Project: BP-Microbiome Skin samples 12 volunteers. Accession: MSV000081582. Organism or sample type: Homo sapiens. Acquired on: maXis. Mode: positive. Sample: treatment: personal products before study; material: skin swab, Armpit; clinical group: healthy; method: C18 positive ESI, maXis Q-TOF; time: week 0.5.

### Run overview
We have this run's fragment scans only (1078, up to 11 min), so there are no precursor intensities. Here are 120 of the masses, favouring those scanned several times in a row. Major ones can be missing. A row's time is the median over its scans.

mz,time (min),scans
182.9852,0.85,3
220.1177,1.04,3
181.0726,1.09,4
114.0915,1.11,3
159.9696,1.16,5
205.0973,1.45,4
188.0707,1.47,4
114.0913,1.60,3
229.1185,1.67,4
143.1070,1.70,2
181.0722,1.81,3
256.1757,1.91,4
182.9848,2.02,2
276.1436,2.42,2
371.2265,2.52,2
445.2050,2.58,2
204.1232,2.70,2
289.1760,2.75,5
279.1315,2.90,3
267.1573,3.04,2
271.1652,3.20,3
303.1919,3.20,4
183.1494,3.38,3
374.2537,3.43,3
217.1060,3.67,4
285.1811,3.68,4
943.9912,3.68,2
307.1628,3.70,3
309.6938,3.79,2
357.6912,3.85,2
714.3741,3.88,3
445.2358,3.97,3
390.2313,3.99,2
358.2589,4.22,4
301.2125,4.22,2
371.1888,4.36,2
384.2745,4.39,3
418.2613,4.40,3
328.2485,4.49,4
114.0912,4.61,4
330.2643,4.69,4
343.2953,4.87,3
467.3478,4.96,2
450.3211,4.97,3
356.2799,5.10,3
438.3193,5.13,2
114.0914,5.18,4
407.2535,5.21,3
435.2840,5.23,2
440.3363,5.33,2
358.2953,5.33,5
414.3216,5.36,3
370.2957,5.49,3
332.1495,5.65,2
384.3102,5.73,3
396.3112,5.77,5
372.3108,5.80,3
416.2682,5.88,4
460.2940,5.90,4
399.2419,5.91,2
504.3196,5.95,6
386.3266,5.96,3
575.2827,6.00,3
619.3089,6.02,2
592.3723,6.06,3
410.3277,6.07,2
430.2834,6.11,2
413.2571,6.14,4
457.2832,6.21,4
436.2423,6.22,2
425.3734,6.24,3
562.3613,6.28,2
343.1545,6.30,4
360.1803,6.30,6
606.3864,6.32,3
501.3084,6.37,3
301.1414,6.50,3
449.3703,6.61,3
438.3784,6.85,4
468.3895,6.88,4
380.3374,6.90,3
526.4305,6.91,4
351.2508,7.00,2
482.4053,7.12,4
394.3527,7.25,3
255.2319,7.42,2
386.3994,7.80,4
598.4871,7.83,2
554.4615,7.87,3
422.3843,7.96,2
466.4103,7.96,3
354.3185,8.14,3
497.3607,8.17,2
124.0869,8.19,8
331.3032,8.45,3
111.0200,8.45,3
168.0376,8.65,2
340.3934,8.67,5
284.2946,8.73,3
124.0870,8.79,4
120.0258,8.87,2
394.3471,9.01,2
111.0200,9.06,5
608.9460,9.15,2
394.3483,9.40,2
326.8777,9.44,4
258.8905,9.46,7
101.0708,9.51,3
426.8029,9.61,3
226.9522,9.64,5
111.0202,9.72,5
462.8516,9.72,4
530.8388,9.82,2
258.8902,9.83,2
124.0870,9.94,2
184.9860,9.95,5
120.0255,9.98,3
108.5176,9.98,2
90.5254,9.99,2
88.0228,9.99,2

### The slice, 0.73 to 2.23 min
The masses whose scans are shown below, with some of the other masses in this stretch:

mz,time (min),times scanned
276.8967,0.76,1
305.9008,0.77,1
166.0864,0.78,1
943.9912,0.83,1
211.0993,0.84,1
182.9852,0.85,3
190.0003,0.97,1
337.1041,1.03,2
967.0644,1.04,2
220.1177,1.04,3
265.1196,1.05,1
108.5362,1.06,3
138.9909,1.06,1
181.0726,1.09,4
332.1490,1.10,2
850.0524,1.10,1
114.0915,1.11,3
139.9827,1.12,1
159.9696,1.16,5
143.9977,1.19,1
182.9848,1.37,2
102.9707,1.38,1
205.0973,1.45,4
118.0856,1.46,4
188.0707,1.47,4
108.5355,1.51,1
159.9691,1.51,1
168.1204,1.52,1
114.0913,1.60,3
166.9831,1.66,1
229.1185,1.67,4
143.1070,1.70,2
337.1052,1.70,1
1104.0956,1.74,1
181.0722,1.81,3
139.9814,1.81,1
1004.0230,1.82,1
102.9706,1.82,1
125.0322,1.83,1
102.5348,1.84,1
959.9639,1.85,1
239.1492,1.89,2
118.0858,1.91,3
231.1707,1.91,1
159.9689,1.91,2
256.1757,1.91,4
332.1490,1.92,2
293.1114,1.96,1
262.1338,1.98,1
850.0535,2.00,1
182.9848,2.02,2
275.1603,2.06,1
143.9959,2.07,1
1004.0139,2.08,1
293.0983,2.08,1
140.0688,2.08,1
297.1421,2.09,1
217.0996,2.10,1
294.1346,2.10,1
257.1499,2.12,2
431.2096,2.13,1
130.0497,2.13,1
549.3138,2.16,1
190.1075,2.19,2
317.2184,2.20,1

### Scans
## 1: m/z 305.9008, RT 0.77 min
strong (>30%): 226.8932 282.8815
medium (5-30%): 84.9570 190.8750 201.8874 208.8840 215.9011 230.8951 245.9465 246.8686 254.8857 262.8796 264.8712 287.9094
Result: Ion formula probably C4H6BrNO8P+. Some main peaks are unassigned, so the spectrum may be mixed.

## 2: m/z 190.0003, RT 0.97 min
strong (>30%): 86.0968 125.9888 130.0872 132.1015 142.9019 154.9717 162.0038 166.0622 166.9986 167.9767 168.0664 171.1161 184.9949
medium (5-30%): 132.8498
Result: No confident formula. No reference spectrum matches.

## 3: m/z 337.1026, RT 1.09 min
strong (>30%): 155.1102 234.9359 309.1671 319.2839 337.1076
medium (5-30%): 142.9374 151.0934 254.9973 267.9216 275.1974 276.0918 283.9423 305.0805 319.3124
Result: Ion formula probably C18H18NaO5+. Another ion of the same compound would help confirm this. Some main peaks are unassigned, so the spectrum may be mixed.

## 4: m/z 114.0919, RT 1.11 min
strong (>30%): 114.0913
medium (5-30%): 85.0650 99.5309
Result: Ion formula C6H12NO+; adduct and structure open. This scan alone may not settle the call.

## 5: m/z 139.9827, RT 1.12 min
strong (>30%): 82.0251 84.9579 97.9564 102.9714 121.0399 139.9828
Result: Reads as inorganic or metal-containing ion. This scan alone may not settle the call. Confidence 0.76.

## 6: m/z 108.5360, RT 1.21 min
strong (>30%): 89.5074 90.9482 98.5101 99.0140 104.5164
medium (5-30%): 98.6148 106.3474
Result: Reads as inorganic or metal-containing ion. This scan alone may not settle the call. Confidence 0.78.

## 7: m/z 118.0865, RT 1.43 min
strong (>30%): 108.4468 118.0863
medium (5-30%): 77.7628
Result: Ion formula C5H12NO2+; adduct and structure open. This scan alone may not settle the call.

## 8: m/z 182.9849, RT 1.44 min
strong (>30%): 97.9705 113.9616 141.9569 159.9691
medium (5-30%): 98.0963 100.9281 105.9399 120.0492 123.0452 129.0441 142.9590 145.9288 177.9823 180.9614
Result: Reads as inorganic or metal-containing ion. Confidence 0.80.

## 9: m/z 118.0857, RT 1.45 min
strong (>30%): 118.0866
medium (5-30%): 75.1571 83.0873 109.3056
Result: Ion formula probably C5H12NO2+. This scan alone may not settle the call.

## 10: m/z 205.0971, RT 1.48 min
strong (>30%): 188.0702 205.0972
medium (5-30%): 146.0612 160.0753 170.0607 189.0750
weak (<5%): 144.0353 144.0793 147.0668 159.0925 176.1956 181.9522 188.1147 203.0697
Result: [M+H]+ of C11H12N2O2, probably Tryptophan, NC(Cc1c[nH]c2ccccc12)C(=O)O. Confidence 0.81.
Assigned peaks:
205.0972 = C11H13N2O2+ precursor
188.0702 = C11H10NO2+ (NH3 lost)
170.0607 = C11H8NO+ (H2O + NH3 lost)
160.0753 = C10H10NO+ (CH3NO lost)
146.0612 = C9H8NO+ (C2H5NO lost)
144.0793 = C10H10N+ (CH3NO2 lost)
Structure candidates for C11H12N2O2 [M+H]+, most likely first:
Tryptophan, NC(Cc1c[nH]c2ccccc12)C(=O)O, p=0.81
other, p=0.19

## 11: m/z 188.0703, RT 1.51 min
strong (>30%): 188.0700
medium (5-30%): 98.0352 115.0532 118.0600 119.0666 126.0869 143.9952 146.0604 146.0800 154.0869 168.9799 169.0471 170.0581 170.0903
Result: Comes out with scan 10, and the two masses fit one molecule, C11H12N2O2, as [M+H]+ there and [M+H-NH3]+ here. The ion is then C11H10NO2+.

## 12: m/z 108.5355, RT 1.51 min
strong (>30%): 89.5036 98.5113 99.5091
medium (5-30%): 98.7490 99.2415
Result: Reads as inorganic or metal-containing ion. This scan alone may not settle the call. Confidence 0.78.

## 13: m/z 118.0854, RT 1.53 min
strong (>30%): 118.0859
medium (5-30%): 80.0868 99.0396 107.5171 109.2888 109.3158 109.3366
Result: Ion formula C5H12NO2+; adduct and structure open. This scan alone may not settle the call.

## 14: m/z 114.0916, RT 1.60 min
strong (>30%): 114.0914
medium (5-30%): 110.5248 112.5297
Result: Ion formula C6H12NO+; adduct and structure open. This scan alone may not settle the call.

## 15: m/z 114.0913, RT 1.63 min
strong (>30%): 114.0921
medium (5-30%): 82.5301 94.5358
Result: Ion formula C6H12NO+; adduct and structure open. This scan alone may not settle the call.

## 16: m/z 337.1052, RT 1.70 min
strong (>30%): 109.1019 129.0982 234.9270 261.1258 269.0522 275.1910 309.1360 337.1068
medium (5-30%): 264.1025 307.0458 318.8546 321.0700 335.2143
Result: Ion formula probably C18H18NaO5+. Another ion of the same compound would help confirm this.

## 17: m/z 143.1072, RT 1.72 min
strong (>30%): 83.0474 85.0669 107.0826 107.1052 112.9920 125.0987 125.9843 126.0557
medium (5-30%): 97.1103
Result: Ion C8H15O2+, likely [M+H]+ of C8H14O2; structure open.

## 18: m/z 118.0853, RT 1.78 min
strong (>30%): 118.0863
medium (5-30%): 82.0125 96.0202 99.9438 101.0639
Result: Ion formula C5H12NO2+; adduct and structure open. This scan alone may not settle the call.

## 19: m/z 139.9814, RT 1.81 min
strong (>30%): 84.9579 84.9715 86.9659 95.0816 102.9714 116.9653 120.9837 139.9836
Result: Reads as inorganic or metal-containing ion. Confidence 0.80.

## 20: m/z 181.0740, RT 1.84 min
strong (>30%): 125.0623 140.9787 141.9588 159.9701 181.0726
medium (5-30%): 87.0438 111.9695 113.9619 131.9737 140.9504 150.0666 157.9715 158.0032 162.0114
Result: Reads as inorganic or metal-containing ion. This scan alone may not settle the call. Confidence 0.78.

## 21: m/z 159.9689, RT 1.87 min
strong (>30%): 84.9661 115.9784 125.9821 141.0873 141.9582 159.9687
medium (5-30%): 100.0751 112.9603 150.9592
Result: Ion formula probably C4H2NO4S+. This scan alone may not settle the call.

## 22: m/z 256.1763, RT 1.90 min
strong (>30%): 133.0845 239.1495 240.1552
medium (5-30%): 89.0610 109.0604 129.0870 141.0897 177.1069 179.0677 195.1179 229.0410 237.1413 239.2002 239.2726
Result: [M+NH4]+ of C10H22O6, probably pentaethylene glycol, OCCOCCOCCOCCOCCO. This scan alone may not settle the call. Confidence 0.82.
Assigned peaks:
239.1495 = C10H23O6+ (NH3 lost)
141.0897 = C8H13O2+
133.0845 = C6H13O3+ from *CCOCCOCCO
89.0610 = C4H9O2+ from *CCOCCO
Structure candidates for C10H22O6 [M+NH4]+, most likely first:
pentaethylene glycol, OCCOCCOCCOCCOCCO, p=0.82
other, p=0.18

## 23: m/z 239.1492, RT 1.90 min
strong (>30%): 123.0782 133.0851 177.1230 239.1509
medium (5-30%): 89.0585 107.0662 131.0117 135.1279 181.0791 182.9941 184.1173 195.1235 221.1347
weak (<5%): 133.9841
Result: Appears at about the same time as scan 22, and the two masses fit one molecule, C10H22O6, as [M+NH4]+ there and [M+H]+ here. So this ion is probably C10H23O6+.

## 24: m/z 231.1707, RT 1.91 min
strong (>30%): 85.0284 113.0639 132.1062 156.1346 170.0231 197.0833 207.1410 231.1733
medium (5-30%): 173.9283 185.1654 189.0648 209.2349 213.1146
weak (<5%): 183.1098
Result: Neutral losses: CH2O2 to 185.1654. By mass alone: 85.0284 C4H5O2+. No confident formula. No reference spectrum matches.

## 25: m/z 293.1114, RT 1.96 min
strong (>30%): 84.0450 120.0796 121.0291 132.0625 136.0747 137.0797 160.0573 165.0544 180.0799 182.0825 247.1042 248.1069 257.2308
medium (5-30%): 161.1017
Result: Neutral losses: CH2O2 to 247.1042. By mass alone: 84.0450 C4H6NO+. Possible markers: 84.0450 (glutamate or glutamine fragment). No confident formula. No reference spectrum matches.

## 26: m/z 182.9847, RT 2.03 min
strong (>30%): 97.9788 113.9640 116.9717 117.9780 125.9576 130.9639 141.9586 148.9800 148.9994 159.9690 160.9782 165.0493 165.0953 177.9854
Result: Reads as inorganic or metal-containing ion. This scan alone may not settle the call. Confidence 0.78.

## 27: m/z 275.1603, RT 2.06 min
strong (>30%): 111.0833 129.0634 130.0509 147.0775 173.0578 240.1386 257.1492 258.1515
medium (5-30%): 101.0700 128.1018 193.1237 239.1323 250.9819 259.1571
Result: Ion formula probably C12H23N2O5+. This scan alone may not settle the call.

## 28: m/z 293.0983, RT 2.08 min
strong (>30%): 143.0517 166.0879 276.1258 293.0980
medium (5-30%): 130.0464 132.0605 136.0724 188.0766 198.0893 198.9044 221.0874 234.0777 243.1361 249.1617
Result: Ion formula probably C10H17N2O8+. This scan alone may not settle the call. Some main peaks are unassigned, so the spectrum may be mixed.

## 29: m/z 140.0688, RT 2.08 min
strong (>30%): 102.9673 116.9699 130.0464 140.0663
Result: Ion formula probably C5H11NNaO2+. Another ion of the same compound would help confirm this.

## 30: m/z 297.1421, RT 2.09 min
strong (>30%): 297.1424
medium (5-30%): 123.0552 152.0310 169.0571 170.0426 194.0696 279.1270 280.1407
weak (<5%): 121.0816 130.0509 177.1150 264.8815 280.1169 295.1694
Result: Ion formula probably C12H22N2NaO5+. This scan alone may not settle the call. Confidence 0.90.
Assigned peaks:
297.1424 = C12H22N2NaO5+ precursor
280.1169 = C12H19NNaO5+ (NH3 lost)
170.0426 = C5H9NNaO4+
169.0571 = C5H10N2NaO3+
152.0310 = C5H7NNaO3+
130.0509 = C5H8NO3+
123.0552 = C6H7N2O+

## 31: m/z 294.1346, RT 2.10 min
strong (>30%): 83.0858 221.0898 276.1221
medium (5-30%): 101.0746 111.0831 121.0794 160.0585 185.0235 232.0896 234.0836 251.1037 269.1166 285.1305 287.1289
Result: Ion formula probably C15H20NO5+. Some main peaks are unassigned, so the spectrum may be mixed.

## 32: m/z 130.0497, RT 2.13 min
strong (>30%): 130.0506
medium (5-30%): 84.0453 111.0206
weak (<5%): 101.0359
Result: Ion C5H8NO3+, likely [M+H]+ of C5H7NO3; structure open. Confidence 0.85.
Assigned peaks:
130.0506 = C5H8NO3+ precursor
84.0453 = C4H6NO+ (CH2O2 lost)
Structure candidates for C5H7NO3 [M+H]+, most likely first:
Pyroglutamic acid, O=C1CCC(C(=O)O)N1, p=0.31
2-methylidene-1,3-oxazolidine-4-carboxylic acid, C=C1NC(C(=O)O)CO1, p=0.03
other, p=0.66

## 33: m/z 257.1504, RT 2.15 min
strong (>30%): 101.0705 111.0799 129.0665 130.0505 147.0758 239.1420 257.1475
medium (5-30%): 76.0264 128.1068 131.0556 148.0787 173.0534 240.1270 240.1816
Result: Ion C12H21N2O4+, likely [M+H]+ of C12H20N2O4; structure open. Confidence 0.75. Class: Carboxylic acids and derivatives. This scan alone may not settle the call.
Assigned peaks:
257.1475 = C12H21N2O4+ precursor
147.0758 = C5H11N2O3+
130.0505 = C5H8NO3+
129.0665 = C5H9N2O2+
128.1068 = C7H14NO+
111.0799 = C7H11O+
101.0705 = C4H9N2O+

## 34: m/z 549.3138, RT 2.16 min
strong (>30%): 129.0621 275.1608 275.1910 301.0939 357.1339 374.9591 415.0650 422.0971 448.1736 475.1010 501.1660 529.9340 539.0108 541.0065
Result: Ion formula C24H45N4O10+; adduct and structure open. This scan alone may not settle the call. Some main peaks are unassigned, so the spectrum may be mixed.

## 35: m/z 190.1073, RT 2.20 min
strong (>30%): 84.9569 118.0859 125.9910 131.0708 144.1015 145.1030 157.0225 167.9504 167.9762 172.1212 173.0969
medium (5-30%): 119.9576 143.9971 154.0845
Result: Neutral losses: CH2O2 to 144.1015. By mass alone: 118.0859 C5H12NO2+. No confident formula. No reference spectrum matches.

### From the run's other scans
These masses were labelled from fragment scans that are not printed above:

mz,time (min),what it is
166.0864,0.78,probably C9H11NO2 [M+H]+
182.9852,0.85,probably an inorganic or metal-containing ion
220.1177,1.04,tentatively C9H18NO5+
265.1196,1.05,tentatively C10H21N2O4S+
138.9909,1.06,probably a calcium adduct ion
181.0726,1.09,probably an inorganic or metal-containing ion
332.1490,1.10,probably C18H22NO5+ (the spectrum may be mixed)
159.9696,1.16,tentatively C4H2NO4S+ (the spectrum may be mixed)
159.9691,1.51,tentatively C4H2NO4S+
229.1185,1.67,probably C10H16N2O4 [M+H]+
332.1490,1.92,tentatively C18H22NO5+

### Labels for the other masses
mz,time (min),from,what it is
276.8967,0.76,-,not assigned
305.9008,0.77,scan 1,tentatively C4H6BrNO8P+ (the spectrum may be mixed)
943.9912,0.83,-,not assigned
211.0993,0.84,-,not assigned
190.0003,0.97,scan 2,not assigned
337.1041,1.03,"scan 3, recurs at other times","tentatively C18H18NaO5+ (the spectrum may be mixed) (perhaps background, or a peak's tail)"
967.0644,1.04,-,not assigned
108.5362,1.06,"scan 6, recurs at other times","probably an inorganic or metal-containing ion (perhaps background, or a peak's tail)"
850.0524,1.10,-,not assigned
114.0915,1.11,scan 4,probably C6H12NO+
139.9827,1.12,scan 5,probably an inorganic or metal-containing ion
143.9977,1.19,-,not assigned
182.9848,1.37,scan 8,probably an inorganic or metal-containing ion
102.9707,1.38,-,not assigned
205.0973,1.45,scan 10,"likely Tryptophan, C11H12N2O2 [M+H]+"
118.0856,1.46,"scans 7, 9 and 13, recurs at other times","probably C5H12NO2+ (perhaps background, or a peak's tail)"
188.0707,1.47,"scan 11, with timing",probably [M+H-NH3]+ of the molecule that gives 205.0973 (likely Tryptophan)
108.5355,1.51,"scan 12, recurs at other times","probably an inorganic or metal-containing ion (perhaps background, or a peak's tail)"
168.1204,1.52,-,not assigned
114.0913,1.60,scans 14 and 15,probably C6H12NO+
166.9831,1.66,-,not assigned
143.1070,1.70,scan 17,probably C8H14O2 [M+H]+
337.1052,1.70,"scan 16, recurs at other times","tentatively C18H18NaO5+ (perhaps background, or a peak's tail)"
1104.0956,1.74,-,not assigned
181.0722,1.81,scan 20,probably an inorganic or metal-containing ion
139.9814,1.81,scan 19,probably an inorganic or metal-containing ion
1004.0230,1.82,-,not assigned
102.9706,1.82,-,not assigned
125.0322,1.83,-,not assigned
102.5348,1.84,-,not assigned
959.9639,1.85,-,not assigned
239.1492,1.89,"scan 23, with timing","probably [M+H]+ of the molecule that gives 256.1757 (likely pentaethylene glycol), usually a lab contaminant"
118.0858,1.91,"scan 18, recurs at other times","probably C5H12NO2+ (perhaps background, or a peak's tail)"
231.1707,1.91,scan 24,not assigned
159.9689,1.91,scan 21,tentatively C4H2NO4S+
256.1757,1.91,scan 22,"likely pentaethylene glycol, C10H22O6 [M+NH4]+, usually a lab contaminant"
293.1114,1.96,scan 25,not assigned
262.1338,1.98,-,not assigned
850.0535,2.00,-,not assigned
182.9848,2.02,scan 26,probably an inorganic or metal-containing ion
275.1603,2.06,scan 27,tentatively C12H23N2O5+
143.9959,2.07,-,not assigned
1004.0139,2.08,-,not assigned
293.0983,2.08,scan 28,tentatively C10H17N2O8+ (the spectrum may be mixed)
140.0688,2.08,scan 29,tentatively C5H11NNaO2+
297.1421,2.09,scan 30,tentatively C12H22N2NaO5+
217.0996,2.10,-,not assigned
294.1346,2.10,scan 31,tentatively C15H20NO5+ (the spectrum may be mixed)
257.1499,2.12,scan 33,probably C12H20N2O4 [M+H]+
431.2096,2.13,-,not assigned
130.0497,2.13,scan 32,probably C5H7NO3 [M+H]+
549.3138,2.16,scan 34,probably C24H45N4O10+ (the spectrum may be mixed)
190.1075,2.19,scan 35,not assigned
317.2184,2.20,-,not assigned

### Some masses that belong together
- At 1.45 min, 2 masses probably come from one molecule, likely Tryptophan (C11H12N2O2): 205.0973 [M+H]+ and 188.0707 [M+H-NH3]+.
- At 1.91 min, 2 masses probably come from one molecule, likely pentaethylene glycol (C10H22O6), usually a lab contaminant: 256.1757 [M+NH4]+ and 239.1492 [M+H]+.